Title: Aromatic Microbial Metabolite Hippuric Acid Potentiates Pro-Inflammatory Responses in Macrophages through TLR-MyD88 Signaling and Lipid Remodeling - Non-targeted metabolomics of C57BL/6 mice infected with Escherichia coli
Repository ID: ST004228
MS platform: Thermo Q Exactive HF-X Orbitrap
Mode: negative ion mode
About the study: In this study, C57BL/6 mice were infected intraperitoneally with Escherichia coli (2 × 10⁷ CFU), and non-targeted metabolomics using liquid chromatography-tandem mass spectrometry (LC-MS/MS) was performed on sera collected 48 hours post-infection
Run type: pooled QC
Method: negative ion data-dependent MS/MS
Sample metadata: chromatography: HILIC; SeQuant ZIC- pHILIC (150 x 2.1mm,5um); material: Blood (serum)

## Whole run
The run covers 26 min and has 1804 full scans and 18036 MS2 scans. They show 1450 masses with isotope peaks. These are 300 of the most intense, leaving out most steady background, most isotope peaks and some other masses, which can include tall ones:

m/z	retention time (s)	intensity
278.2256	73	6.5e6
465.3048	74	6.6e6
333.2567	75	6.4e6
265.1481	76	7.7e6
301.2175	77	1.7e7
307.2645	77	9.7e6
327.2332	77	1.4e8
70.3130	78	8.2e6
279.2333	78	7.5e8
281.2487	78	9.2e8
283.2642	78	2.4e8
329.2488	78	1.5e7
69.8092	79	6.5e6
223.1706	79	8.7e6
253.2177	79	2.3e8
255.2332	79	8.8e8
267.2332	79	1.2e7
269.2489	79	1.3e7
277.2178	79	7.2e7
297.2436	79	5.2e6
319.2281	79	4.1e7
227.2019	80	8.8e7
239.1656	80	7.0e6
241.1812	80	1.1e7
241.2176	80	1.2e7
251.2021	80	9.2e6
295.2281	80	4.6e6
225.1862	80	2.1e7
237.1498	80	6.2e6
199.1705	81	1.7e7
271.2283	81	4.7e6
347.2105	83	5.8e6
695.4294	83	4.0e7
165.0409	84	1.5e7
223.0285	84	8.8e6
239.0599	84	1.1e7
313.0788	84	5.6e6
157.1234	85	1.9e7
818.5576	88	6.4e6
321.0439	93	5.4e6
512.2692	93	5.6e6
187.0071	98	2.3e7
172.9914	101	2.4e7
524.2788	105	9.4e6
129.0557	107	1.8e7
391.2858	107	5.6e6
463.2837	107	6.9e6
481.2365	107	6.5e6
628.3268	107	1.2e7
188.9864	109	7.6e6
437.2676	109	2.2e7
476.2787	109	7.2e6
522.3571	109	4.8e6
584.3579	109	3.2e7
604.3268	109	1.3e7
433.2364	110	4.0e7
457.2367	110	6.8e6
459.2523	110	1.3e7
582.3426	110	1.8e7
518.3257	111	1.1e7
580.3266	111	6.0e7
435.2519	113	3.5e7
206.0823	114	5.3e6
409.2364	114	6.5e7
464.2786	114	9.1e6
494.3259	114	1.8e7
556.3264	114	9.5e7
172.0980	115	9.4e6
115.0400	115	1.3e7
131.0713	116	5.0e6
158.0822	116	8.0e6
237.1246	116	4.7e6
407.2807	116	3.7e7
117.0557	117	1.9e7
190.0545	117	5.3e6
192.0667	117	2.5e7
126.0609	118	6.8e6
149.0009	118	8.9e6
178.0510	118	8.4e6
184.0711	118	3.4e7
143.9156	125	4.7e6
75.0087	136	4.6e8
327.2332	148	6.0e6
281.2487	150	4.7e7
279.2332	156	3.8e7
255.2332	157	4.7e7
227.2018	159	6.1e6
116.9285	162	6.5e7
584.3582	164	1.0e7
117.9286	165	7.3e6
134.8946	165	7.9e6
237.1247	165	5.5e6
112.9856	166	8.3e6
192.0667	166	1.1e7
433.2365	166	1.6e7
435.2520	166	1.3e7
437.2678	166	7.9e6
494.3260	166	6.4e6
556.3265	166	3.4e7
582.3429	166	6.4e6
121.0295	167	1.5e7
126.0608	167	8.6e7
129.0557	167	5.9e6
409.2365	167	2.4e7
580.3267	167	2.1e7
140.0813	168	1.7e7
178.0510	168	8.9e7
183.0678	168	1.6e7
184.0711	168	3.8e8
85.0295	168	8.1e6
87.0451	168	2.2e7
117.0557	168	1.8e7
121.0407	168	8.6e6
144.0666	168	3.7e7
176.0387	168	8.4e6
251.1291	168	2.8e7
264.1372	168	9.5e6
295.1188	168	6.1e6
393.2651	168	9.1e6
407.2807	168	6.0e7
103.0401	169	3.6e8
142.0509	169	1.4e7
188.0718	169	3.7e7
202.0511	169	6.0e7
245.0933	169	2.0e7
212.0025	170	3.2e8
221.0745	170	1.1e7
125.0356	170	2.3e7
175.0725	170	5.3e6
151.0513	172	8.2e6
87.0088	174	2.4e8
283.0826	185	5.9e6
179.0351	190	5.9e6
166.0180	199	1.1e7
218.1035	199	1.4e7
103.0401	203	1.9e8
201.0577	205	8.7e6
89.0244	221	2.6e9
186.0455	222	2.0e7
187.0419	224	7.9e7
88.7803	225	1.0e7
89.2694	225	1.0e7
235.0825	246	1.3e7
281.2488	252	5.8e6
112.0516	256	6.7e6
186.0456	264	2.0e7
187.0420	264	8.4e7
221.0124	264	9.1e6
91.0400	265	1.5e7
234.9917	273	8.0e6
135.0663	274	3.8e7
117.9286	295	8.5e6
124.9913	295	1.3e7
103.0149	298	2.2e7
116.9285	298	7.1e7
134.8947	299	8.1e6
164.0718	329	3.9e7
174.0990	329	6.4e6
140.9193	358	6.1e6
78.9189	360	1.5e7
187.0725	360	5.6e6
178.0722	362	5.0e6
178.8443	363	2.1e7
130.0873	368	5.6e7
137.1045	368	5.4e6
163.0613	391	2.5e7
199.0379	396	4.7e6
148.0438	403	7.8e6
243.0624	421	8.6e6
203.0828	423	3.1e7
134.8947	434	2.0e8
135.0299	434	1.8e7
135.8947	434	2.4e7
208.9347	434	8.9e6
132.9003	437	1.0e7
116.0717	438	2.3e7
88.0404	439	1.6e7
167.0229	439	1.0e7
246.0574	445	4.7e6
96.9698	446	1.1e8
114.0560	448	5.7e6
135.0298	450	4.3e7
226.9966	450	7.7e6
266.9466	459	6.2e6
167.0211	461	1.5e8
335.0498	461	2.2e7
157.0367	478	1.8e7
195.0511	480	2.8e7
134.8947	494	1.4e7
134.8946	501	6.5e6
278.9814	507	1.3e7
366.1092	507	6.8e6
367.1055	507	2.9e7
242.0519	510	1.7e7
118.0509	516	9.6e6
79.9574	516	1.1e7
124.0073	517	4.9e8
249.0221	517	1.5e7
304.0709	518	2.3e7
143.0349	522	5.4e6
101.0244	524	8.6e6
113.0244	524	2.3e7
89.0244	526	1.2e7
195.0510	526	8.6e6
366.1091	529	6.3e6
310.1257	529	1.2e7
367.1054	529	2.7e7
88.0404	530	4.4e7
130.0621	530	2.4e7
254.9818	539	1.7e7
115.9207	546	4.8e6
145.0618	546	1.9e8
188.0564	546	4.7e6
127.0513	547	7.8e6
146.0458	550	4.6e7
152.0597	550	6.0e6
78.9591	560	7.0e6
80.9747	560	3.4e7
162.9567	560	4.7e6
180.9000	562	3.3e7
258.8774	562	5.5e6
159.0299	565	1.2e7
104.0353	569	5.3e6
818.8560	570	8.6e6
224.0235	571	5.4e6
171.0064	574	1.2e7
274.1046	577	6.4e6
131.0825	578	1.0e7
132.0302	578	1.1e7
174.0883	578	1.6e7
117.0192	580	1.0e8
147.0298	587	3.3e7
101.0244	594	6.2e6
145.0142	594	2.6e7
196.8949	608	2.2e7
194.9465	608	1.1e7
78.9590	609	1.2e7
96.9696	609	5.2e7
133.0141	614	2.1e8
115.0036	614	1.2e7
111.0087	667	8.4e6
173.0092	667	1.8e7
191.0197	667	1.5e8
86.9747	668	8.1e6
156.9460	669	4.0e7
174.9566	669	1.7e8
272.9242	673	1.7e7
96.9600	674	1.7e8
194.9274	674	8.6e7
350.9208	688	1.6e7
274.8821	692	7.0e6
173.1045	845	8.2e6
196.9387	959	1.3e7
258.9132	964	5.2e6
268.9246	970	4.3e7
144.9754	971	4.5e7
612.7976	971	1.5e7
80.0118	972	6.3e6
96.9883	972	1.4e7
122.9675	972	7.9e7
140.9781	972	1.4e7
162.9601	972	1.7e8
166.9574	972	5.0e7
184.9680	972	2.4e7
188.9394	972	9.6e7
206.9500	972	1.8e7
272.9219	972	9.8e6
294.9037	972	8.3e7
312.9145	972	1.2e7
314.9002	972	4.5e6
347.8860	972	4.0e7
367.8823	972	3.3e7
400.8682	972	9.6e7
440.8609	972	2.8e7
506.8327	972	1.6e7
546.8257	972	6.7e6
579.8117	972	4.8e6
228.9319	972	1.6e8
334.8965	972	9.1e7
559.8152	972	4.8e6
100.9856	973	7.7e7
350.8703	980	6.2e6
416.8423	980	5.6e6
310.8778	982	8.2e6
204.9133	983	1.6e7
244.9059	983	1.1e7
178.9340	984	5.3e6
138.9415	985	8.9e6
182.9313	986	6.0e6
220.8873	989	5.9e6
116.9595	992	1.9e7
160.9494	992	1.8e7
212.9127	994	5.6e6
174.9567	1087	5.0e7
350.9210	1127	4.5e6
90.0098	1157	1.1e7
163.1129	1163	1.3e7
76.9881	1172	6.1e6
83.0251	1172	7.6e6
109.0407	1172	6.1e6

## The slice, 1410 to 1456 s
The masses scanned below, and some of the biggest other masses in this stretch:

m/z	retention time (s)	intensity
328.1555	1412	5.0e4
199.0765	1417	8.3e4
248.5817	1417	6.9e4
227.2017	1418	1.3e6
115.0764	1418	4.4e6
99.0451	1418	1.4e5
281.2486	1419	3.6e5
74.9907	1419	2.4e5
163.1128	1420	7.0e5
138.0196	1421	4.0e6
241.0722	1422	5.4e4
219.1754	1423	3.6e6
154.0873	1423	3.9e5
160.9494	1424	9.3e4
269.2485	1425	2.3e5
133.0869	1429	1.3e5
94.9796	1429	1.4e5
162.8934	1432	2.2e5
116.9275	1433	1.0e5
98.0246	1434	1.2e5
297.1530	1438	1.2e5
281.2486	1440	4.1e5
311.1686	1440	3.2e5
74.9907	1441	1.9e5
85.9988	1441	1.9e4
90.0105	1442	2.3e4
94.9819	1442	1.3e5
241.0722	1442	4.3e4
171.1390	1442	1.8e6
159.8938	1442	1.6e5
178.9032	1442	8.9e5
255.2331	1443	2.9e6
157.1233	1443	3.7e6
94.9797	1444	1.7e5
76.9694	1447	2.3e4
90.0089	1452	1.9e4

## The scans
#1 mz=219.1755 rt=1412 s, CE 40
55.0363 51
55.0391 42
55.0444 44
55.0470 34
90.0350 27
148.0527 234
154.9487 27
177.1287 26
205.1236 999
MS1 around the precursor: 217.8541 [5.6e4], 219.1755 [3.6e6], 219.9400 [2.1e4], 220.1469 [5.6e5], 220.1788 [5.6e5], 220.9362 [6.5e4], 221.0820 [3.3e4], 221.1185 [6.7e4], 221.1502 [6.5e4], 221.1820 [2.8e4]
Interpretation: Best ion formula, uncertain: C15H23O-. Much of the strong signal is not assigned to this ion.

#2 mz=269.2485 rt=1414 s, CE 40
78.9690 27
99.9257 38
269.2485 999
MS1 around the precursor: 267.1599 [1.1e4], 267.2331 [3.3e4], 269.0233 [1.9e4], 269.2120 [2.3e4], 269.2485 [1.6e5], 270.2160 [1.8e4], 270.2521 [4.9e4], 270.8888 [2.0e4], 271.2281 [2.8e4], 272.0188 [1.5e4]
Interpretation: Best ion formula, uncertain: C17H33O2-. This scan alone may not settle the call.

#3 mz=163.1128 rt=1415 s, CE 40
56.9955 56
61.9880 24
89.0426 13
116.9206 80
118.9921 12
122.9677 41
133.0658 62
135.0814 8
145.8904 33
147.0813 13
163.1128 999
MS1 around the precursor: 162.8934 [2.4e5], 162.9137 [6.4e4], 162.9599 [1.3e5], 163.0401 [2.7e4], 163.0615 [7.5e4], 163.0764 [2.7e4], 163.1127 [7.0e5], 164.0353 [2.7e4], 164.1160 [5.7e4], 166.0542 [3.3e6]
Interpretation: Ion formula C11H15O-; adduct and structure open.

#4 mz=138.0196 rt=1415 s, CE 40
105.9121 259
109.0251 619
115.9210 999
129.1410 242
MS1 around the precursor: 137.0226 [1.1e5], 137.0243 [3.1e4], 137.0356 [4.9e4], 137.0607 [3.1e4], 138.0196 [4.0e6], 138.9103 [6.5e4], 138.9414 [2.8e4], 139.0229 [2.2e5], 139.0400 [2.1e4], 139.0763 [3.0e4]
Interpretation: Best ion formula, uncertain: C6H4NO3-. Much of the strong signal is not assigned to this ion.

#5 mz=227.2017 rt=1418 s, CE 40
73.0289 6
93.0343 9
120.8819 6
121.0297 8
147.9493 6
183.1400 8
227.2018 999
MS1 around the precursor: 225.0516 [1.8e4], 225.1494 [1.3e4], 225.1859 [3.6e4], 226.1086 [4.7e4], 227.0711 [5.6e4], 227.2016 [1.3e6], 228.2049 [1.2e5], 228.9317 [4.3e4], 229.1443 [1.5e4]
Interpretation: Ion C14H27O2-, likely [M-H]- of C14H28O2; structure open.

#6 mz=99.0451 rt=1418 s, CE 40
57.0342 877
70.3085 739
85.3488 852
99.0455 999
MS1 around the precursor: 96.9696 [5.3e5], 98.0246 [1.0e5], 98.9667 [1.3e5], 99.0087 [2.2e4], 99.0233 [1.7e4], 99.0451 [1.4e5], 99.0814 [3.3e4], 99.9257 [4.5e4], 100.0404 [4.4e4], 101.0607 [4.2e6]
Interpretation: Best ion formula, uncertain: C5H7O2-. Another ion of the same compound would help confirm this. The spectrum may be mixed.

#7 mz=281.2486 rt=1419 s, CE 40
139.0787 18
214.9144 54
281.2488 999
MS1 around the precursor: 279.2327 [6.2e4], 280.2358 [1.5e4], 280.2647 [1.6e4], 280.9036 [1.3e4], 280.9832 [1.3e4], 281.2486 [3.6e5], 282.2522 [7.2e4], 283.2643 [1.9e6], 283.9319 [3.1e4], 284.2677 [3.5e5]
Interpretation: Best ion formula, uncertain: C18H33O2-. This scan alone may not settle the call.

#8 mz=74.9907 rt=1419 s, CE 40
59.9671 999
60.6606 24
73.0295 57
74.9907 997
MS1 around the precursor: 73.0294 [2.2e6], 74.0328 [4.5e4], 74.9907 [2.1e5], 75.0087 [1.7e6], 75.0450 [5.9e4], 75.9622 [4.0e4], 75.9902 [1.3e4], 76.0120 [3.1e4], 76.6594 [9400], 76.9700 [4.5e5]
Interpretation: Ion C2H3OS-, likely [M-H]- of C2H4OS; structure open. Confidence 0.88. The spectrum may be mixed.
Candidates for C2H4OS [M-H]-, with the chance of each: Thioacetic acid, CC(=O)S, p=49%; none of these, p=51%

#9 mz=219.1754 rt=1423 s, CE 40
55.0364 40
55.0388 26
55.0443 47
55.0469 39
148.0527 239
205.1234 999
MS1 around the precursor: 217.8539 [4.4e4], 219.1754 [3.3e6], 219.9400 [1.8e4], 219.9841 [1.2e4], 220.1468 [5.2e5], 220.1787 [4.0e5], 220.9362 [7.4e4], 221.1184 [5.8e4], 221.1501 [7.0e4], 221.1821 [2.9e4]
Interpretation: Best ion formula, uncertain: C15H23O-. Much of the strong signal is not assigned to this ion.

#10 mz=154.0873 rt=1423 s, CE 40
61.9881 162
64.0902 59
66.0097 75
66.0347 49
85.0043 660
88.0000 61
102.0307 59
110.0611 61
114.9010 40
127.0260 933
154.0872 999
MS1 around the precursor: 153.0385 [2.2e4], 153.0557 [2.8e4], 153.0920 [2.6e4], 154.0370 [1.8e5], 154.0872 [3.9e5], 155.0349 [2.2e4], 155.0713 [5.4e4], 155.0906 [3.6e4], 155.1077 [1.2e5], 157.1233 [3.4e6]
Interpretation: Unassigned.

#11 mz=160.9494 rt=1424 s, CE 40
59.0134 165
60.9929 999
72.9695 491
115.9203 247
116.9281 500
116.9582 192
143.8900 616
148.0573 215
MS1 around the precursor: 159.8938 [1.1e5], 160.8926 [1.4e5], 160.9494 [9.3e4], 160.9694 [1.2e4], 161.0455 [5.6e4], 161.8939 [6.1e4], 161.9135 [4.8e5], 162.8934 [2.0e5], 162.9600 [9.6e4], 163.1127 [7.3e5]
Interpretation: Likely inorganic or metal-containing ion. Confidence 0.80. The spectrum may be mixed.

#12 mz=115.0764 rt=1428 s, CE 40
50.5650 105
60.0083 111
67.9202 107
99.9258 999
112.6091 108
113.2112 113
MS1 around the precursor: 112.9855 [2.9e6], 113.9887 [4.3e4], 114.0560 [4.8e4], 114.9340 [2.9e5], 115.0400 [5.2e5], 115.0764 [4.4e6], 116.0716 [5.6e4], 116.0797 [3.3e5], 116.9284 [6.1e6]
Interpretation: Best ion formula, uncertain: C6H11O2-. Much of the strong signal is not assigned to this ion.

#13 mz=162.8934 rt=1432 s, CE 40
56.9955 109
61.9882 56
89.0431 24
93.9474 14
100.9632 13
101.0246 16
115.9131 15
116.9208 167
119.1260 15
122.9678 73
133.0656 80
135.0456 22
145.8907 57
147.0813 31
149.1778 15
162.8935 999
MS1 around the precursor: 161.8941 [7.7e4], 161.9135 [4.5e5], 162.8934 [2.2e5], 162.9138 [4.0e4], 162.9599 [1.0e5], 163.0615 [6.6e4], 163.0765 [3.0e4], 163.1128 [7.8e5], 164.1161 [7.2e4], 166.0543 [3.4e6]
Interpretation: Unassigned. The spectrum may be mixed.

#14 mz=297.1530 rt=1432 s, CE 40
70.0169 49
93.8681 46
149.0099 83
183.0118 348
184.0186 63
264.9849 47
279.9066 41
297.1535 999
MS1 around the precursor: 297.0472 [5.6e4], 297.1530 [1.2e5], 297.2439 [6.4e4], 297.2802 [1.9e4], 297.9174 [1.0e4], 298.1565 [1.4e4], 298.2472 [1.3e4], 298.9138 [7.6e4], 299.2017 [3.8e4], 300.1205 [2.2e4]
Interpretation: Ion C16H25O3S-, likely [M-H]- of C16H26O3S; structure open. This spectrum alone may not be enough to confirm it. Confidence 0.70. The spectrum may be mixed.
Peak assignments: m/z 297.1535 C16H25O3S- (precursor); m/z 183.0118 C8H7O3S-
Candidates for C16H26O3S [M-H]-, with the chance of each: 4-decan-3-ylbenzenesulfonic acid, CCCCCCCC(CC)c1ccc(S(=O)(=O)O)cc1, p=6%; 4-decan-2-ylbenzenesulfonic acid, CCCCCCCCC(C)c1ccc(S(=O)(=O)O)cc1, p=5%; none of these, p=89%

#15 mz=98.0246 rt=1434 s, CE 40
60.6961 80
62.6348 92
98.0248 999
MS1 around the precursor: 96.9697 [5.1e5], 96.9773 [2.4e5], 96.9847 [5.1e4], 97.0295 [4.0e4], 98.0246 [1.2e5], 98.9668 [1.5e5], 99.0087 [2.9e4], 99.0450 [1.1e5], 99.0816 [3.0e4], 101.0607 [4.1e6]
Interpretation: Best ion formula, uncertain: C4H4NO2-. May be an in-source fragment.

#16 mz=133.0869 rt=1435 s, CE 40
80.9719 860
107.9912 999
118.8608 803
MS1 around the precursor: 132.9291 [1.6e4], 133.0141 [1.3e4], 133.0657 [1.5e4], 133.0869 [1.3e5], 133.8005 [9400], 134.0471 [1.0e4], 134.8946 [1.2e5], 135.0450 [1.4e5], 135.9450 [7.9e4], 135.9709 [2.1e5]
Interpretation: Best ion formula, uncertain: C6H13O3-. Much of the strong signal is not assigned to this ion.

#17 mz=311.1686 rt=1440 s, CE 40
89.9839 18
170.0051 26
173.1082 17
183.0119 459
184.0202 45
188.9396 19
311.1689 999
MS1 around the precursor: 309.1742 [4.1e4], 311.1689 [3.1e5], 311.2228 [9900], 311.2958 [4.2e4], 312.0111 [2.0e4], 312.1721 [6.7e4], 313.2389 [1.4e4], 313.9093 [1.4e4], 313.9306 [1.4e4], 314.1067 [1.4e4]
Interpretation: Ion C17H27O3S-, likely [M-H]- of C17H28O3S; structure open. Confidence 0.98. Likely class: Benzene and substituted derivatives.
Peak assignments: m/z 311.1689 C17H27O3S- (precursor); m/z 183.0119 C8H7O3S-
Candidates for C17H28O3S [M-H]-, with the chance of each: 4-undecan-3-ylbenzenesulfonic acid, CCCCCCCCC(CC)c1ccc(S(=O)(=O)O)cc1, p=13%; 4-undecan-6-ylbenzenesulfonic acid, CCCCCC(CCCCC)c1ccc(S(=O)(=O)O)cc1, p=11%; C11-LAS, CCCCCCC(CCCC)c1ccc(S(=O)(=O)O)cc1, p=7%; 4-undecan-2-ylbenzenesulfonic acid, CCCCCCCCCC(C)c1ccc(S(=O)(=O)O)cc1, p=7%; none of these, p=62%

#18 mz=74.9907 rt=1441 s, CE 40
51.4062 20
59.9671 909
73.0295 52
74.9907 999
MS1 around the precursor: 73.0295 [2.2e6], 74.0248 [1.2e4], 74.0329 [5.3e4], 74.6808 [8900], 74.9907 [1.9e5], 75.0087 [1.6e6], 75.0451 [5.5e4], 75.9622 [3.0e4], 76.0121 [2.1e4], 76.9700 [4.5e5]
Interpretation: Ion C2H3OS-, likely [M-H]- of C2H4OS; structure open. Confidence 0.88. The spectrum may be mixed.
Candidates for C2H4OS [M-H]-, with the chance of each: Thioacetic acid, CC(=O)S, p=49%; none of these, p=51%

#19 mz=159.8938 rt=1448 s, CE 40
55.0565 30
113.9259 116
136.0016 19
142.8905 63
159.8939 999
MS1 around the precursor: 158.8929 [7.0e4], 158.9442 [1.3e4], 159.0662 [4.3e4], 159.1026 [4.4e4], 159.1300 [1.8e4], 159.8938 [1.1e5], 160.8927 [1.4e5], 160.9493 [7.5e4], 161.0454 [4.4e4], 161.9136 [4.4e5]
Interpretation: Likely inorganic or metal-containing ion. Confidence 0.65.

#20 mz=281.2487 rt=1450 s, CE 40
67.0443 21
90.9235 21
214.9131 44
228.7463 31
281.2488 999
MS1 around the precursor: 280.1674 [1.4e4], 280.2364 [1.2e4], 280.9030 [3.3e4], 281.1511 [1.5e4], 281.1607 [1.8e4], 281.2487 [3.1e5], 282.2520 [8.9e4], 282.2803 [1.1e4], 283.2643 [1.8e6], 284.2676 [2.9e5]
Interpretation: Best ion formula, uncertain: C18H33O2-.

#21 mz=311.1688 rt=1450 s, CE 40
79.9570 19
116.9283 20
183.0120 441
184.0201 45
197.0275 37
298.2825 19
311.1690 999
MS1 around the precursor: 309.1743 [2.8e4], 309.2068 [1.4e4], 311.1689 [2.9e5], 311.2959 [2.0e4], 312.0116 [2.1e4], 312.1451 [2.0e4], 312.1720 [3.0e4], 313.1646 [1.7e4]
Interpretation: Ion C17H27O3S-, likely [M-H]- of C17H28O3S; structure open. Confidence 0.99. Likely class: Benzene and substituted derivatives.
Peak assignments: m/z 311.1690 C17H27O3S- (precursor); m/z 197.0275 C9H9O3S-; m/z 184.0201 C8H8O3S-•; m/z 183.0120 C8H7O3S-
Candidates for C17H28O3S [M-H]-, with the chance of each: 4-undecan-3-ylbenzenesulfonic acid, CCCCCCCCC(CC)c1ccc(S(=O)(=O)O)cc1, p=13%; 4-undecan-6-ylbenzenesulfonic acid, CCCCCC(CCCCC)c1ccc(S(=O)(=O)O)cc1, p=11%; C11-LAS, CCCCCCC(CCCC)c1ccc(S(=O)(=O)O)cc1, p=7%; 4-undecan-2-ylbenzenesulfonic acid, CCCCCCCCCC(C)c1ccc(S(=O)(=O)O)cc1, p=7%; none of these, p=62%

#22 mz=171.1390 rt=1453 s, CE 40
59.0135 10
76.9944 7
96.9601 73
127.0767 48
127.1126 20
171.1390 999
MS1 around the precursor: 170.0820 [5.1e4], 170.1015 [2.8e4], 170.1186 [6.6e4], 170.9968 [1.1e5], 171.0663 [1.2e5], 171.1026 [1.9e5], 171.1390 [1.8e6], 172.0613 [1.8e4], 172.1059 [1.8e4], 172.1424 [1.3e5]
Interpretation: Ion C10H19O2-, likely [M-H]- of C10H20O2; structure open. Confidence 0.99.
Peak assignments: m/z 171.1390 C10H19O2- (precursor); m/z 127.1126 C8H15O- loss of C2H4O; m/z 127.0767 C7H11O2- loss of C3H8; m/z 59.0135 C2H3O2-

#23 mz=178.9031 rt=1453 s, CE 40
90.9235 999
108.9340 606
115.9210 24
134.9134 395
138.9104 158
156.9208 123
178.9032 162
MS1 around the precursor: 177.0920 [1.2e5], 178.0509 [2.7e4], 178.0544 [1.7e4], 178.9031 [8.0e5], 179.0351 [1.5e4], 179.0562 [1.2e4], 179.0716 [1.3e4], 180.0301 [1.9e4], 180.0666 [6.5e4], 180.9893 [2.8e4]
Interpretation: Likely inorganic or metal-containing ion. Confidence 0.80.

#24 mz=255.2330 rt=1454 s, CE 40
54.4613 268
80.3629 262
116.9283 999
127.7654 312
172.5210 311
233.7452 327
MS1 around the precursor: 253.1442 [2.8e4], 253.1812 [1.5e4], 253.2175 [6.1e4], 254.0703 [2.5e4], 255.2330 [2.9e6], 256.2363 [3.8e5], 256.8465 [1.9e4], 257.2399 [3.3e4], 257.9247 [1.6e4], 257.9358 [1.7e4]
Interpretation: Ion formula C16H31O2-; adduct and structure open. This scan alone may not settle the call. Much of the strong signal is not assigned to this ion.

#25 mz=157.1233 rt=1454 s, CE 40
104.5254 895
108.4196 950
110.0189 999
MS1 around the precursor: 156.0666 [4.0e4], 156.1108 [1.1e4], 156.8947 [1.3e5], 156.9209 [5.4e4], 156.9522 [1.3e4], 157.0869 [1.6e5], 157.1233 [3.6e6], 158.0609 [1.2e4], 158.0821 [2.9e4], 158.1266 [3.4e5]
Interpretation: Best ion formula, uncertain: C9H17O2-. This scan alone may not settle the call. Much of the strong signal is not assigned to this ion.

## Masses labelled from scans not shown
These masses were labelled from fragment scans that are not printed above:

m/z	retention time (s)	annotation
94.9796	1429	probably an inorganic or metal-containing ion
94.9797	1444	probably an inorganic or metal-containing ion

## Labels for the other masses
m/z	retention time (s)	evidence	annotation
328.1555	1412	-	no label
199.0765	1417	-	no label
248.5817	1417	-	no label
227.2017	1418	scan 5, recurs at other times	probably C14H28O2 [M-H]- (perhaps background, or a peak's tail)
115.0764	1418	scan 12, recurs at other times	tentatively C6H11O2- (the spectrum may be mixed) (perhaps background, or a peak's tail)
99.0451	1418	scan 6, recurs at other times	tentatively C5H7O2- (the spectrum may be mixed) (perhaps background, or a peak's tail)
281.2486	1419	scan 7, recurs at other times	tentatively C18H33O2- (perhaps background, or a peak's tail)
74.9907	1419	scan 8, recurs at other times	probably C2H4OS [M-H]- (the spectrum may be mixed) (perhaps background, or a peak's tail)
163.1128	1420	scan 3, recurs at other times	probably C11H15O- (perhaps background, or a peak's tail)
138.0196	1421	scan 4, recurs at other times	tentatively C6H4NO3- (the spectrum may be mixed) (perhaps background, or a peak's tail)
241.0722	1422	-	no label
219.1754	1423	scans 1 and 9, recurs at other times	tentatively C15H23O- (the spectrum may be mixed) (perhaps background, or a peak's tail)
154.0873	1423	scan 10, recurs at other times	no label (perhaps background, or a peak's tail)
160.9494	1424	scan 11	probably an inorganic or metal-containing ion
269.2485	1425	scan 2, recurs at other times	tentatively C17H33O2- (perhaps background, or a peak's tail)
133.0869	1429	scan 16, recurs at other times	tentatively C6H13O3- (the spectrum may be mixed) (perhaps background, or a peak's tail)
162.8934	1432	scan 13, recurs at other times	no label (perhaps background, or a peak's tail)
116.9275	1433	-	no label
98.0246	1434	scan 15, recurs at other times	tentatively C4H4NO2- (perhaps background, or a peak's tail)
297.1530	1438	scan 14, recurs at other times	probably C16H26O3S [M-H]- (the spectrum may be mixed) (perhaps background, or a peak's tail)
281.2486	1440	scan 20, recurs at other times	tentatively C18H33O2- (perhaps background, or a peak's tail)
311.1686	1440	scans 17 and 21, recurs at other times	probably C17H28O3S [M-H]- (perhaps background, or a peak's tail)
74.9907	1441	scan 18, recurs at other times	probably C2H4OS [M-H]- (the spectrum may be mixed) (perhaps background, or a peak's tail)
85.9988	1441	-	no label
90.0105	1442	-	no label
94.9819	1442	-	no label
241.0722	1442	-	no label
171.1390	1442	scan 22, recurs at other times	probably C10H20O2 [M-H]- (perhaps background, or a peak's tail)
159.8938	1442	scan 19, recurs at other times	probably an inorganic or metal-containing ion (perhaps background, or a peak's tail)
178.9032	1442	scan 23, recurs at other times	probably an inorganic or metal-containing ion (perhaps background, or a peak's tail)
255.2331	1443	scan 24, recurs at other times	probably C16H31O2- (the spectrum may be mixed) (perhaps background, or a peak's tail)
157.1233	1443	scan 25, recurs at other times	tentatively C9H17O2- (the spectrum may be mixed) (perhaps background, or a peak's tail)
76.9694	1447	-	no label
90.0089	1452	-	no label